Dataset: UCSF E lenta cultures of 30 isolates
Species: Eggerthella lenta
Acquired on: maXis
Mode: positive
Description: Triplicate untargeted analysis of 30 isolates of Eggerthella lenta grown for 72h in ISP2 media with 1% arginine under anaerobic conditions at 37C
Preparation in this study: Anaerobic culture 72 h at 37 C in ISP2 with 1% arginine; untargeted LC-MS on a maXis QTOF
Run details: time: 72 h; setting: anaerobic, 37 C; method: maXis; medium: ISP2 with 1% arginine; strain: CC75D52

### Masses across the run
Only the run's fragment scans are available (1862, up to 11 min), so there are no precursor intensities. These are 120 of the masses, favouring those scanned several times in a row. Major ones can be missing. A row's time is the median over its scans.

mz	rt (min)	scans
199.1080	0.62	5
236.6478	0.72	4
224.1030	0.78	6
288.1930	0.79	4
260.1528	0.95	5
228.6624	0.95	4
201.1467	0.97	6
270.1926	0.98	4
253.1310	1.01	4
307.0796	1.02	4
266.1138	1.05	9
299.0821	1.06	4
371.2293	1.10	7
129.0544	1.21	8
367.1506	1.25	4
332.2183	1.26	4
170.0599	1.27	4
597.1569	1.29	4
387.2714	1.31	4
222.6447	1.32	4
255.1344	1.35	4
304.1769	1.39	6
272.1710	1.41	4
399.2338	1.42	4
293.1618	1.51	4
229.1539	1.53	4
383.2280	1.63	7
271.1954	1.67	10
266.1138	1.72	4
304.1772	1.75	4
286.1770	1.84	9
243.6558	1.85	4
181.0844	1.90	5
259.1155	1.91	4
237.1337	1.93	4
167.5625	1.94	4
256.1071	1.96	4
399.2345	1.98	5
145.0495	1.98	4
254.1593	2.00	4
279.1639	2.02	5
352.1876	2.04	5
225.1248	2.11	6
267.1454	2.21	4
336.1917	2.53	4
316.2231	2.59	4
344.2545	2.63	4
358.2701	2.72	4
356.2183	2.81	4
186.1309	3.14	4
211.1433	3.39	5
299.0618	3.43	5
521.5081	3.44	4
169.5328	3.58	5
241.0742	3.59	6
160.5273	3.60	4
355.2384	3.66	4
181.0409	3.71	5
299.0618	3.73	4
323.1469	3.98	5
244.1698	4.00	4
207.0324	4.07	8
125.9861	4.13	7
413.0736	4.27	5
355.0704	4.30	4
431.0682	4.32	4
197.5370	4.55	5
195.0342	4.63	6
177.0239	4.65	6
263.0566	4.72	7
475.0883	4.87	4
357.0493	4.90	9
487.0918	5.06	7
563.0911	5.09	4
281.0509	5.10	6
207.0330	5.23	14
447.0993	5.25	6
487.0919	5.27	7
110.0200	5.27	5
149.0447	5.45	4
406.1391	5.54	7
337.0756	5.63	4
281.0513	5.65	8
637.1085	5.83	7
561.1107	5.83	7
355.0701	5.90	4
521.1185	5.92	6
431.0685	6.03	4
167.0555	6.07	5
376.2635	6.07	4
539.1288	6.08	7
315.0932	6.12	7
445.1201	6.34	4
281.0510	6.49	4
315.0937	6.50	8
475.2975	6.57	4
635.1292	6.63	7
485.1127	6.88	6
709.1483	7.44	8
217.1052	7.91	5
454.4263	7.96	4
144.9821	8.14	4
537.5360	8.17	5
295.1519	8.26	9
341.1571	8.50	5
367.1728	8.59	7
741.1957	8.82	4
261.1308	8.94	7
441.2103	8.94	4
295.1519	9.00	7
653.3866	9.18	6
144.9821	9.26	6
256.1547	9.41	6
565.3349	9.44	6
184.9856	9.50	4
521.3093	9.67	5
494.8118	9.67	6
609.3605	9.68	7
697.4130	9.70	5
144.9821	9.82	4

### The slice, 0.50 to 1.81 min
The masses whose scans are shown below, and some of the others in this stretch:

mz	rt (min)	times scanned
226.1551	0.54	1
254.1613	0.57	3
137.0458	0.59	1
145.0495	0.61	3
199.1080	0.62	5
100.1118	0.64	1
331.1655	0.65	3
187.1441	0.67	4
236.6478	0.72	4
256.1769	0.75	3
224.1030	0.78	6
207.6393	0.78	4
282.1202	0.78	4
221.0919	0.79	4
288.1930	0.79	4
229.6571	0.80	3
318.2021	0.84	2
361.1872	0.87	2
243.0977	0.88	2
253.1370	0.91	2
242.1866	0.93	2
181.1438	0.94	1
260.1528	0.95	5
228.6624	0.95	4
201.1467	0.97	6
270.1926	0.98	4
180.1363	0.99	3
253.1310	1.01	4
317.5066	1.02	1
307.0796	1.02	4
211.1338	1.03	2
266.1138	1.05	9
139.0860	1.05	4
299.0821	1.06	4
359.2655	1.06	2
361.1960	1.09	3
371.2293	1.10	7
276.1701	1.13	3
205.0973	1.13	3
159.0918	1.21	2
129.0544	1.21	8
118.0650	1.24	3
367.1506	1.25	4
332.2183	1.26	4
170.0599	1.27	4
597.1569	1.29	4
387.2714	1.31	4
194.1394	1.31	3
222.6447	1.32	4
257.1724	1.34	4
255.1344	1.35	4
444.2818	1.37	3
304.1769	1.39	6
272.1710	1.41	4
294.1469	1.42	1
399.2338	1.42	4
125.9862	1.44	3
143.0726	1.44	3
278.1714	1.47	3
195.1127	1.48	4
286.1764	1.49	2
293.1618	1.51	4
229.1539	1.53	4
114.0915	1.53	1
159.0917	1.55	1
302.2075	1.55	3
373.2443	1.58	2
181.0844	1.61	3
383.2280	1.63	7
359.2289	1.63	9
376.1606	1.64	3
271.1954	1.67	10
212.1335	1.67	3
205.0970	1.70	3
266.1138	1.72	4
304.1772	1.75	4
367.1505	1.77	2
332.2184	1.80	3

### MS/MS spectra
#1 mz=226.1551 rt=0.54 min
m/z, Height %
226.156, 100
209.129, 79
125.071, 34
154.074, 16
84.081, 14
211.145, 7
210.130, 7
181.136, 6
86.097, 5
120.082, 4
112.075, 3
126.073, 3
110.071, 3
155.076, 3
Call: Ion C11H20N3O2+, likely [M+H]+ of C11H19N3O2; structure open. Class: Carboxylic acids and derivatives.
Ranked candidates for C11H19N3O2 [M+H]+: 0.39 NCCCCC1NC(=O)C2CCCN2C1=O | 0.61 not listed
Peak assignments: 84.081: C5H10N+ (C6H10N2O2 lost) | 86.097: C5H12N+ (C6H8N2O2 lost) | 120.082: C8H10N+ (C3H10N2O2 lost) | 125.071: C6H9N2O+ (C5H11NO lost) | 154.074: C7H10N2O2+• | 209.129: C11H17N2O2+ (NH3 lost) | 226.156: precursor

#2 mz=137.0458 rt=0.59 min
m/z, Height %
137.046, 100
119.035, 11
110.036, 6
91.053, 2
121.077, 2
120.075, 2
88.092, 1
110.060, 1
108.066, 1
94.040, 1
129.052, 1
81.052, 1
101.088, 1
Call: Ion C5H5N4O+, likely [M+H]+ of C5H4N4O; structure open.
Ranked candidates for C5H4N4O [M+H]+: 0.34 Allopurinol, Oc1ncnc2n[nH]cc12 | 0.06 Hypoxanthine, Oc1ncnc2nc[nH]c12 | 0.05 2-Hydroxypurine, O=c1ncc2[nH]cnc2[nH]1 | 0.55 not listed
Peak assignments: 94.040: C4H4N3+ (HNCO lost) | 110.036: C4H4N3O+ (HCN lost) | 119.035: C5H3N4+ (H2O lost) | 137.046: precursor

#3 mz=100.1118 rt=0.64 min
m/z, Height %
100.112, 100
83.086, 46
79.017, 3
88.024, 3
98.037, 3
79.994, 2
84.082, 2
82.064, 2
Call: Composition C6H14N+; not identified further.
Peak assignments: 83.086: C6H11+ (NH3 lost) | 100.112: precursor

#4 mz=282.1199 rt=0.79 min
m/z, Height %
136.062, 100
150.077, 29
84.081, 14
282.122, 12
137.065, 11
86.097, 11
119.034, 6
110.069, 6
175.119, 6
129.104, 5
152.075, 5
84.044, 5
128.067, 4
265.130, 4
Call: Ion C11H16N5O4+, likely [M+H]+ of C11H15N5O4; structure open.
Peak assignments: 84.044: C4H6NO+ (C7H10N4O3 lost) | 84.081: C5H10N+ (C6H6N4O4 lost) | 86.097: C5H12N+ (C6H4N4O4 lost) | 119.034: C4H7O4+ (C7H9N5 lost) | 136.062: C5H6N5+ (C6H10O4 lost) | 150.077: C6H8N5+ (C5H8O4 lost) | 282.122: precursor

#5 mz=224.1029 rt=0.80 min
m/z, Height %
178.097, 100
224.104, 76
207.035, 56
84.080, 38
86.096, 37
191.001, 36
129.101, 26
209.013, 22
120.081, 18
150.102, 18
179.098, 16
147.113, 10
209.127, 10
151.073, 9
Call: Ion C10H14N3O3+, likely [M+H]+ of C10H13N3O3; structure open.

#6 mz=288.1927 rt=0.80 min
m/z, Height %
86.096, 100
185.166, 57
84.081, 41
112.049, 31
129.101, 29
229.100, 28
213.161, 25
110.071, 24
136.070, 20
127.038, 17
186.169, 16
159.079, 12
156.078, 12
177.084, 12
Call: Ion formula probably C13H26N3O4+. A better scan would help confirm this.
Peak assignments: 84.081: C5H10N+ | 86.096: C5H12N+ | 110.071: C5H8N3+ (C8H18O4 lost) | 127.038: C4H5N3O2+• | 129.101: C6H13N2O+ (C7H13NO3 lost) | 185.166: C10H21N2O+ (C3H5NO3 lost) | 213.161: C11H21N2O2+ (C2H5NO2 lost)

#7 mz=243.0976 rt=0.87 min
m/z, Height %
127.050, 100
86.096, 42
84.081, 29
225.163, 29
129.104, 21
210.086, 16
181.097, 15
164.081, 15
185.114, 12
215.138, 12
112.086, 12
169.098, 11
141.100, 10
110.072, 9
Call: [M+H]+ of C10H14N2O5; a weak lead is Thymidine, Cc1cn(C2CC(O)C(CO)O2)c(=O)[nH]c1=O or something close to it. A better scan would help confirm this.
Ranked candidates for C10H14N2O5 [M+H]+: 0.30 Thymidine, Cc1cn(C2CC(O)C(CO)O2)c(=O)[nH]c1=O | 0.70 not listed
Peak assignments: 84.081: C5H10N+ (C5H5NO5 lost) | 86.096: C5H12N+ (C5H3NO5 lost) | 127.050: C5H7N2O2+ (C5H8O3 lost) | 169.098: C8H13N2O2+ (C2H2O3 lost) | 181.097: C9H13N2O2+ (CH2O3 lost)

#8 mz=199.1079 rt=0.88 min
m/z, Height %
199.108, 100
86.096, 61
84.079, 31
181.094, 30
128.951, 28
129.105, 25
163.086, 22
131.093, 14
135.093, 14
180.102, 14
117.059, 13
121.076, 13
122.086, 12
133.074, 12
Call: Ion formula probably C9H15N2O3+.

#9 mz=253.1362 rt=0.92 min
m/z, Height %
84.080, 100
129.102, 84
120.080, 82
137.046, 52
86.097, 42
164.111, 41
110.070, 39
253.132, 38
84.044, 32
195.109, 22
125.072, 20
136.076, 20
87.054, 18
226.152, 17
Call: Small ions: 125.072 C6H9N2O+, 120.080 C8H10N+, 86.097 C5H12N+, 84.080 C5H10N+, 84.044 C4H6NO+. Possible markers: 120.080 (phenylalanine immonium), 86.097 (leucine or isoleucine immonium), 84.080 (lysine or pipecolate immonium). No formula scored well. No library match.

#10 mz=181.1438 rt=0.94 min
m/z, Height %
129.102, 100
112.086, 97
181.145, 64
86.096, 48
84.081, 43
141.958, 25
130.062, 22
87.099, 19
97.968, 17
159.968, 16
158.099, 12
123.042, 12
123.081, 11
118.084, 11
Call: Ion formula probably C9H17N4+. A better scan would help confirm this.

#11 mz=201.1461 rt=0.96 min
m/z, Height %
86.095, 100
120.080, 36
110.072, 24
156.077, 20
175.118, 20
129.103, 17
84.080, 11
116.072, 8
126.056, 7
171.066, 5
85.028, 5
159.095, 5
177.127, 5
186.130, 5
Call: No formula scored well. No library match.

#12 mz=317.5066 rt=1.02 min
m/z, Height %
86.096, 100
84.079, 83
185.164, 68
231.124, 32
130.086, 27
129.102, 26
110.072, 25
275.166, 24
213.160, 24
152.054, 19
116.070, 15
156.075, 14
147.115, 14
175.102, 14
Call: Small ions: 86.096 C5H12N+. Possible markers: 86.096 (leucine or isoleucine immonium). No formula scored well. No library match.

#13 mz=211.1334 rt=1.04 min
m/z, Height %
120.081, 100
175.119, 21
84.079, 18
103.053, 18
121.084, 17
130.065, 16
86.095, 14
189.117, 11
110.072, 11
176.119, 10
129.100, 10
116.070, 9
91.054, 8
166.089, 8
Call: Small ions: 91.054 C7H7+. No formula scored well. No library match.

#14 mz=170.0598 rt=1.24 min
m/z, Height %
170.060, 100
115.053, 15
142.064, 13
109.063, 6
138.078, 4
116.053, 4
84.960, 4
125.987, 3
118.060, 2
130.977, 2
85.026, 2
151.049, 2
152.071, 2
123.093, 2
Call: Composition C11H8NO+; not identified further. A better scan would help confirm this.

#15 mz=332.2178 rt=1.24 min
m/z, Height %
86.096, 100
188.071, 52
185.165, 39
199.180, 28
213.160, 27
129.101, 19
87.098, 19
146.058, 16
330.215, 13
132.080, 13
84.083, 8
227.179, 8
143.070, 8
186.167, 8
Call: Ion formula probably C15H30N3O5+. A better scan would help confirm this.
Ranked candidates for C15H29N3O5 [M+H]+: 0.05 Leu-Val-Thr, CC(C)CC(N)C(=O)NC(C(=O)NC(C(=O)O)C(C)O)C(C)C | 0.04 Marimastat, CNC(=O)C(NC(=O)C(CC(C)C)C(O)C(=O)NO)C(C)(C)C | 0.03 Ile-Ser-Ile, CCC(C)C(N)C(=O)NC(CO)C(=O)NC(C(=O)O)C(C)CC | 0.03 Ile-Val-Thr, CCC(C)C(N)C(=O)NC(C(=O)NC(C(=O)O)C(C)O)C(C)C | 0.85 not listed
Peak assignments: 86.096: C5H12N+ | 132.080: C9H10N+ | 143.070: C7H11O3+ (C8H19N3O2 lost) | 185.165: C10H21N2O+ (C5H9NO4 lost) | 213.160: C11H21N2O2+ (C4H9NO3 lost)

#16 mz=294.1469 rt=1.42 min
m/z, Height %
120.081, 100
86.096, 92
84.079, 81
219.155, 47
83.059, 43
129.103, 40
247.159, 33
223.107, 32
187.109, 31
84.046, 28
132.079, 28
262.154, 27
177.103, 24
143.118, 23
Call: Small ions: 129.103 C6H13N2O+, 120.081 C8H10N+, 86.096 C5H12N+. Possible markers: 120.081 (phenylalanine immonium), 86.096 (leucine or isoleucine immonium). No formula scored well. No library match.

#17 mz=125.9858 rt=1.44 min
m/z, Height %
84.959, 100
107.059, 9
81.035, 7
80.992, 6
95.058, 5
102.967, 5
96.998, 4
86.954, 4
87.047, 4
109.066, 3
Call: Likely inorganic or metal-containing ion. A better scan would help confirm this.

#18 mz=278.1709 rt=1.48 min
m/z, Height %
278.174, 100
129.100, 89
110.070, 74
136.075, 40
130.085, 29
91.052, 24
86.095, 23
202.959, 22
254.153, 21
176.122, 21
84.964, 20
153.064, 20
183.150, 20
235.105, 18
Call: No formula scored well. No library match.

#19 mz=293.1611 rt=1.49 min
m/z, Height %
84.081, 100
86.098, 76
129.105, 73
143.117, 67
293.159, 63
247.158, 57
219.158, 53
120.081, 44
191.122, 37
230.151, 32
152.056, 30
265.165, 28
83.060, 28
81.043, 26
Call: Neutral losses: CO to 265.165. Small ions: 120.081 C8H10N+, 84.081 C5H10N+, 83.060 C4H7N2+. Possible markers: 120.081 (phenylalanine immonium), 84.081 (lysine or pipecolate immonium). No formula scored well. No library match.

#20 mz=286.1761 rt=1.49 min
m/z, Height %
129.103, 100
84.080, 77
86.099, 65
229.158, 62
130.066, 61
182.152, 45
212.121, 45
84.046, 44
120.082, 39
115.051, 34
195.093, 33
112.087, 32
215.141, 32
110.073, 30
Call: Ion formula probably C13H24N3O4+. A better scan would help confirm this.

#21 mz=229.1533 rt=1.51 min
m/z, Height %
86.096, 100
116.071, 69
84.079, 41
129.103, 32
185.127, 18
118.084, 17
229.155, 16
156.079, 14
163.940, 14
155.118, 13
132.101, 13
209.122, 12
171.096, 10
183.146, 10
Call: Small ions: 116.071 C5H10NO2+, 86.096 C5H12N+. Possible markers: 86.096 (leucine or isoleucine immonium). No formula scored well. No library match.

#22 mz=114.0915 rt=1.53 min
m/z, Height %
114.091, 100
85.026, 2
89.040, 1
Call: Composition C6H12NO+; not identified further. A better scan would help confirm this.

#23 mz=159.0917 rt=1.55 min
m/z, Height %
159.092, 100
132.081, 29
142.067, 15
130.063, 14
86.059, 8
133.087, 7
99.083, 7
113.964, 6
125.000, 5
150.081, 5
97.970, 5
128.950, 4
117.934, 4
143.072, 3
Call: Ion C10H11N2+, likely [M+H]+ of C10H10N2; structure open.

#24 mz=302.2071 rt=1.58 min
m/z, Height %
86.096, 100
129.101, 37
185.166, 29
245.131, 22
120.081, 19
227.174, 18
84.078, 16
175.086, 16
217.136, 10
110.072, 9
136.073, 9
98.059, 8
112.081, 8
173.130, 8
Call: Ion formula probably C14H28N3O4+.
Ranked candidates for C14H27N3O4 [M+H]+: 0.14 Leu-Gly-Ile, CCC(C)C(NC(=O)CNC(=O)C(N)CC(C)C)C(=O)O | 0.08 Ile-Gly-Ile, CCC(C)C(N)C(=O)NCC(=O)NC(C(=O)O)C(C)CC | 0.07 Leu-Val-Ala, CC(C)CC(N)C(=O)NC(C(=O)NC(C)C(=O)O)C(C)C | 0.04 Leu-Ile-Gly, CCC(C)C(NC(=O)C(N)CC(C)C)C(=O)NCC(=O)O | 0.04 CC(C)CC(N)C(=O)NCC(=O)NC(CC(C)C)C(=O)O | 0.63 not listed
Peak assignments: 86.096: C5H12N+ | 98.059: C5H8NO+ | 110.072: C5H8N3+ (C9H20O4 lost) | 120.081: C8H10N+ | 129.101: C6H13N2O+ (C8H15NO3 lost) | 185.166: C10H21N2O+ (C4H7NO3 lost)

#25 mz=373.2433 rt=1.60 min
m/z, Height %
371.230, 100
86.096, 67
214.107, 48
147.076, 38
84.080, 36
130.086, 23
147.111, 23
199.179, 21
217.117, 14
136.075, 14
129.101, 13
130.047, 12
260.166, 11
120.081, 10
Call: Ion formula probably C17H33N4O5+. A better scan would help confirm this.

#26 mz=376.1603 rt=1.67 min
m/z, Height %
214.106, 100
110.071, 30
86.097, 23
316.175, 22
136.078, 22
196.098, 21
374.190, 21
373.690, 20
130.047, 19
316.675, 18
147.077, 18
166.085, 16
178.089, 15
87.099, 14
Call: Neutral losses: C6H10O5 to 214.106, C6H12O6 to 196.098. Small ions: 86.097 C5H12N+. Possible markers: 86.097 (leucine or isoleucine immonium). No formula scored well. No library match.

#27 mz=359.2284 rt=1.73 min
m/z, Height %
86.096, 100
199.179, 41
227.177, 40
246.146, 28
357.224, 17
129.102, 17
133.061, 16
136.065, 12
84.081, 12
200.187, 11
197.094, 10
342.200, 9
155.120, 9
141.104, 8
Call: Ion formula probably C16H31N4O5+.
Ranked candidates for C16H30N4O5 [M+H]+: 0.14 Ile-Ile-Asn, CCC(C)C(N)C(=O)NC(C(=O)NC(CC(N)=O)C(=O)O)C(C)CC | 0.10 Ile-Leu-Asn, CCC(C)C(N)C(=O)NC(CC(C)C)C(=O)NC(CC(N)=O)C(=O)O | 0.08 Leu-Ile-Asn, CCC(C)C(NC(=O)C(N)CC(C)C)C(=O)NC(CC(N)=O)C(=O)O | 0.68 not listed
Peak assignments: 84.081: C5H10N+ | 86.096: C5H12N+ | 129.102: C6H13N2O+ | 133.061: C4H9N2O3+ | 227.177: C12H23N2O2+ (C4H8N2O3 lost) | 246.146: C10H20N3O4+ (C6H11NO lost)

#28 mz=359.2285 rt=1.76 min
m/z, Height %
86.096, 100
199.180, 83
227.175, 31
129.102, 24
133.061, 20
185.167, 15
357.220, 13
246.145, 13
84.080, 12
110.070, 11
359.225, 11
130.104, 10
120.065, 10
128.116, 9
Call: Ion C16H31N4O5+, likely [M+H]+ of C16H30N4O5; structure open. Class: Polypeptides. A better scan would help confirm this.
Ranked candidates for C16H30N4O5 [M+H]+: 0.05 Ile-Leu-Asn, CCC(C)C(N)C(=O)NC(CC(C)C)C(=O)NC(CC(N)=O)C(=O)O | 0.04 Leu-Ile-Asn, CCC(C)C(NC(=O)C(N)CC(C)C)C(=O)NC(CC(N)=O)C(=O)O | 0.04 Leu-Leu-Asn, CC(C)CC(N)C(=O)NC(CC(C)C)C(=O)NC(CC(N)=O)C(=O)O | 0.03 Ile-Ile-Asn, CCC(C)C(N)C(=O)NC(C(=O)NC(CC(N)=O)C(=O)O)C(C)CC | 0.84 not listed
Peak assignments: 84.080: C5H10N+ | 86.096: C5H12N+ | 120.065: C4H10NO3+ | 129.102: C6H13N2O+ | 133.061: C4H9N2O3+ | 199.180: C11H23N2O+ (C5H8N2O4 lost) | 227.175: C12H23N2O2+ (C4H8N2O3 lost) | 246.145: C10H20N3O4+ (C6H11NO lost)

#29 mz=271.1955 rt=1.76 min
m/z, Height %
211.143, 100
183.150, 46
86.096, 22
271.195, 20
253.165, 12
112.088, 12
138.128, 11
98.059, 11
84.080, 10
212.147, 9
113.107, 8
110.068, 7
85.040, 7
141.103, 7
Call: Small ions: 138.128 C9H16N+, 113.107 C6H13N2+, 86.096 C5H12N+, 84.080 C5H10N+. Possible markers: 86.096 (leucine or isoleucine immonium). No formula scored well. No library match.

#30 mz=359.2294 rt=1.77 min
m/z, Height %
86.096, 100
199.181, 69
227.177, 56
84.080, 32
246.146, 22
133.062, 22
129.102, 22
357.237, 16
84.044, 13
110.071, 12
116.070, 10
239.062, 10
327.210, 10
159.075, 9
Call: Ion formula probably C16H31N4O5+.
Ranked candidates for C16H30N4O5 [M+H]+: 0.15 Ile-Ile-Asn, CCC(C)C(N)C(=O)NC(C(=O)NC(CC(N)=O)C(=O)O)C(C)CC | 0.13 Ile-Leu-Asn, CCC(C)C(N)C(=O)NC(CC(C)C)C(=O)NC(CC(N)=O)C(=O)O | 0.08 Leu-Ile-Asn, CCC(C)C(NC(=O)C(N)CC(C)C)C(=O)NC(CC(N)=O)C(=O)O | 0.03 Leu-Leu-Asn, CC(C)CC(N)C(=O)NC(CC(C)C)C(=O)NC(CC(N)=O)C(=O)O | 0.61 not listed
Peak assignments: 84.044: C4H6NO+ | 84.080: C5H10N+ | 86.096: C5H12N+ | 110.071: C5H8N3+ | 129.102: C6H13N2O+ | 133.062: C4H9N2O3+ | 199.181: C11H23N2O+ (C5H8N2O4 lost) | 227.177: C12H23N2O2+ (C4H8N2O3 lost) | 246.146: C10H20N3O4+ (C6H11NO lost)

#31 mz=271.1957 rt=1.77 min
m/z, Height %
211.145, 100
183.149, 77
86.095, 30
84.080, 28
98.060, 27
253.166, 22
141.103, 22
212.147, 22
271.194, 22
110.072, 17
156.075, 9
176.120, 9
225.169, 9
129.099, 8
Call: Small ions: 84.080 C5H10N+. Possible markers: 84.080 (lysine or pipecolate immonium). No formula scored well. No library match.

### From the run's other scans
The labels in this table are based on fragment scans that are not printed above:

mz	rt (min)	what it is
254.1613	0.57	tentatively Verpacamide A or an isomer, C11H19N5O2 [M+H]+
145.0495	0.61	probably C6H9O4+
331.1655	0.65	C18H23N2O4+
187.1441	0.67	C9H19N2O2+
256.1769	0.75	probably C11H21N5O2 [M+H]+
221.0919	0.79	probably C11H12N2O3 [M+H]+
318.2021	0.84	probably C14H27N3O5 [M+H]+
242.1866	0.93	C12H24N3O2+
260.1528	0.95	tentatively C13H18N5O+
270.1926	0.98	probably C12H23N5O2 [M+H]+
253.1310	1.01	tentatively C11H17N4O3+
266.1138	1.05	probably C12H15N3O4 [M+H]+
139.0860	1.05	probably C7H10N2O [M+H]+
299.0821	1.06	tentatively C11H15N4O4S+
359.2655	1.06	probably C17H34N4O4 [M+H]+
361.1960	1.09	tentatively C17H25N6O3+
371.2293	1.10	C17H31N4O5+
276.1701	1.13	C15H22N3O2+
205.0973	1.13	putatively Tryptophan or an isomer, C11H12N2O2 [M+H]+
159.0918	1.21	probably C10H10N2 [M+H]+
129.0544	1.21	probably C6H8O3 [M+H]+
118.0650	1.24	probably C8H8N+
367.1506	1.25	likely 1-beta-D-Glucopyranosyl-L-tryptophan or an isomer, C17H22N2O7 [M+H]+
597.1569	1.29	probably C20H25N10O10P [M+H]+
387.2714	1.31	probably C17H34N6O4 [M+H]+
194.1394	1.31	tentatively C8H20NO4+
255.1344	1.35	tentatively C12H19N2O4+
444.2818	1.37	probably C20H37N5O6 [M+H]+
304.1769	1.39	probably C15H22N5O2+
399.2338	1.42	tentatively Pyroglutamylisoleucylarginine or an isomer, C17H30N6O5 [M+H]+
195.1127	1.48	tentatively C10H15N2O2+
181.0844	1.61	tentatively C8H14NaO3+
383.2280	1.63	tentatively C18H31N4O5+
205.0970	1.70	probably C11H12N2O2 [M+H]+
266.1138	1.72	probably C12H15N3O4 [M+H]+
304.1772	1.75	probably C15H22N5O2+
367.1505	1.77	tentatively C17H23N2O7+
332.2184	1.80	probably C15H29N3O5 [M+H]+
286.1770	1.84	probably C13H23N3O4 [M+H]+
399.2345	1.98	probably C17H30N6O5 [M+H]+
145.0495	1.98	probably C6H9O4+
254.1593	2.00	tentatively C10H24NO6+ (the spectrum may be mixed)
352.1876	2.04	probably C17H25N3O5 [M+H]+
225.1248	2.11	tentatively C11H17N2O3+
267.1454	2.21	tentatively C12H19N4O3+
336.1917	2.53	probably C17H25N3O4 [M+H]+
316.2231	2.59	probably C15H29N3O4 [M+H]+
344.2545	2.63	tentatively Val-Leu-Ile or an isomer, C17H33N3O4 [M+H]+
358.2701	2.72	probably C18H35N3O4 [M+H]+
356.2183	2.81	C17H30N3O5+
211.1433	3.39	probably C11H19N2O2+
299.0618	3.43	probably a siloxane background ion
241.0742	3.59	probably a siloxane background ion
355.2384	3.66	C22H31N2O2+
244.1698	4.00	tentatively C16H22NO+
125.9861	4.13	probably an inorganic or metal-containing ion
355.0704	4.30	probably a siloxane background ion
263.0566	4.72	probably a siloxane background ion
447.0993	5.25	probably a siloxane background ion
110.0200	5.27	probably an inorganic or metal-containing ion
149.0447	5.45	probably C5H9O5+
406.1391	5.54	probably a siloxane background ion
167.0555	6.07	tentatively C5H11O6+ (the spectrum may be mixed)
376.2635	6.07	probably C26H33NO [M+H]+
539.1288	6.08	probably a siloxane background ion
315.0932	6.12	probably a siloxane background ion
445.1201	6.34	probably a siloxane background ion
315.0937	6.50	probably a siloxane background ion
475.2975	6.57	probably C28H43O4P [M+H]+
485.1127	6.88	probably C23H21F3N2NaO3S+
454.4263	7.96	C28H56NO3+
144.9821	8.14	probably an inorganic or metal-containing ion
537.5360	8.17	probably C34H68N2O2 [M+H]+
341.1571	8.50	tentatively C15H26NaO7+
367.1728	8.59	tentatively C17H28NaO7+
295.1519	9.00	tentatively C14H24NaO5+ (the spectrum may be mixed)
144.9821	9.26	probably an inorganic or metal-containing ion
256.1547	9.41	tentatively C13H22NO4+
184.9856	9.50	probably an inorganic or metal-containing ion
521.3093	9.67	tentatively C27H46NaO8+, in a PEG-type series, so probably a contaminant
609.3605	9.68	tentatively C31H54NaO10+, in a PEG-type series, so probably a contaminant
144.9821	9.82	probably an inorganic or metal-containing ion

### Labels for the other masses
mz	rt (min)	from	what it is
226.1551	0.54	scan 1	probably C11H19N3O2 [M+H]+
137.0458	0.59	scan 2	probably C5H4N4O [M+H]+
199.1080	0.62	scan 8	tentatively C9H15N2O3+
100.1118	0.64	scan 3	C6H14N+
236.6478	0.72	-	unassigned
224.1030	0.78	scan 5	probably C10H13N3O3 [M+H]+
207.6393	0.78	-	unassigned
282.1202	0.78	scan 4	probably C11H15N5O4 [M+H]+
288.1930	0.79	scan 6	tentatively C13H26N3O4+
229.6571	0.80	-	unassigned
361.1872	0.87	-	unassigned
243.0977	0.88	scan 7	tentatively Thymidine or an isomer, C10H14N2O5 [M+H]+
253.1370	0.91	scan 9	unassigned
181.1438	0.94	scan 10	tentatively C9H17N4+
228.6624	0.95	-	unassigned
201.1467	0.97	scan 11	unassigned
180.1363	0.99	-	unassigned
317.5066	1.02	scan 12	unassigned
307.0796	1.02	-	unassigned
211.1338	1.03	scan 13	unassigned
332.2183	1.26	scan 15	tentatively C15H30N3O5+
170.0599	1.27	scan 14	probably C11H8NO+
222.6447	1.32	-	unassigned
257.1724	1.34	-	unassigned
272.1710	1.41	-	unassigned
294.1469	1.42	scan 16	unassigned
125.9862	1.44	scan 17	probably an inorganic or metal-containing ion
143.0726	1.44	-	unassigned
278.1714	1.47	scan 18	unassigned
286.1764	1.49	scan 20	tentatively C13H24N3O4+
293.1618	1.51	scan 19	unassigned
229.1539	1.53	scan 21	unassigned
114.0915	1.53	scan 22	probably C6H12NO+
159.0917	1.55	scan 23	probably C10H10N2 [M+H]+
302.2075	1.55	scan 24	tentatively C14H28N3O4+
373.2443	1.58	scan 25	tentatively C17H33N4O5+
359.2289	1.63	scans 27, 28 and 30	probably C16H30N4O5 [M+H]+
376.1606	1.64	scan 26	unassigned
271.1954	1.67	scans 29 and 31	unassigned
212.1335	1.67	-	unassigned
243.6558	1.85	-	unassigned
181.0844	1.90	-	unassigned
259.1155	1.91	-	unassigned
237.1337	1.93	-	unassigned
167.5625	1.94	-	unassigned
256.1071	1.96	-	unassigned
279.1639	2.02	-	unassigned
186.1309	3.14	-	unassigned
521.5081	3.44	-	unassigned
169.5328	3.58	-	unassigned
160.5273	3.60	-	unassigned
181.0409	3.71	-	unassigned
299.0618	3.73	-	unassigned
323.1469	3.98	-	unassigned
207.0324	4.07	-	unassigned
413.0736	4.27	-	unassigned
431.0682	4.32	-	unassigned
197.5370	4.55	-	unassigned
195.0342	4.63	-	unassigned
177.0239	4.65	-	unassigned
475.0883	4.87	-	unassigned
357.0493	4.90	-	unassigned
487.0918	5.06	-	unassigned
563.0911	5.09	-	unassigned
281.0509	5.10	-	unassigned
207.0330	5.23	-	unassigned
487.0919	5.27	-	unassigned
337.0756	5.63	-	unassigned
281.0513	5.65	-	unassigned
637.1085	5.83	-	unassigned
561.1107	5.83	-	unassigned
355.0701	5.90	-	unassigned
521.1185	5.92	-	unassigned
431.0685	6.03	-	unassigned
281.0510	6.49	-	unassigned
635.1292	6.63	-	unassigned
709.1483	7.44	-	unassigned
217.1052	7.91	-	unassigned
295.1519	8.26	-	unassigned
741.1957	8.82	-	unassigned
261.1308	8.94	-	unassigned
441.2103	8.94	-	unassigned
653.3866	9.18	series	probably a PEG-type polymer or detergent, one of a series 44.026 Da apart in neutral mass
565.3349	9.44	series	probably a PEG-type polymer or detergent, one of a series 44.026 Da apart in neutral mass
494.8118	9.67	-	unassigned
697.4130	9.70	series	probably a PEG-type polymer or detergent, one of a series 44.026 Da apart in neutral mass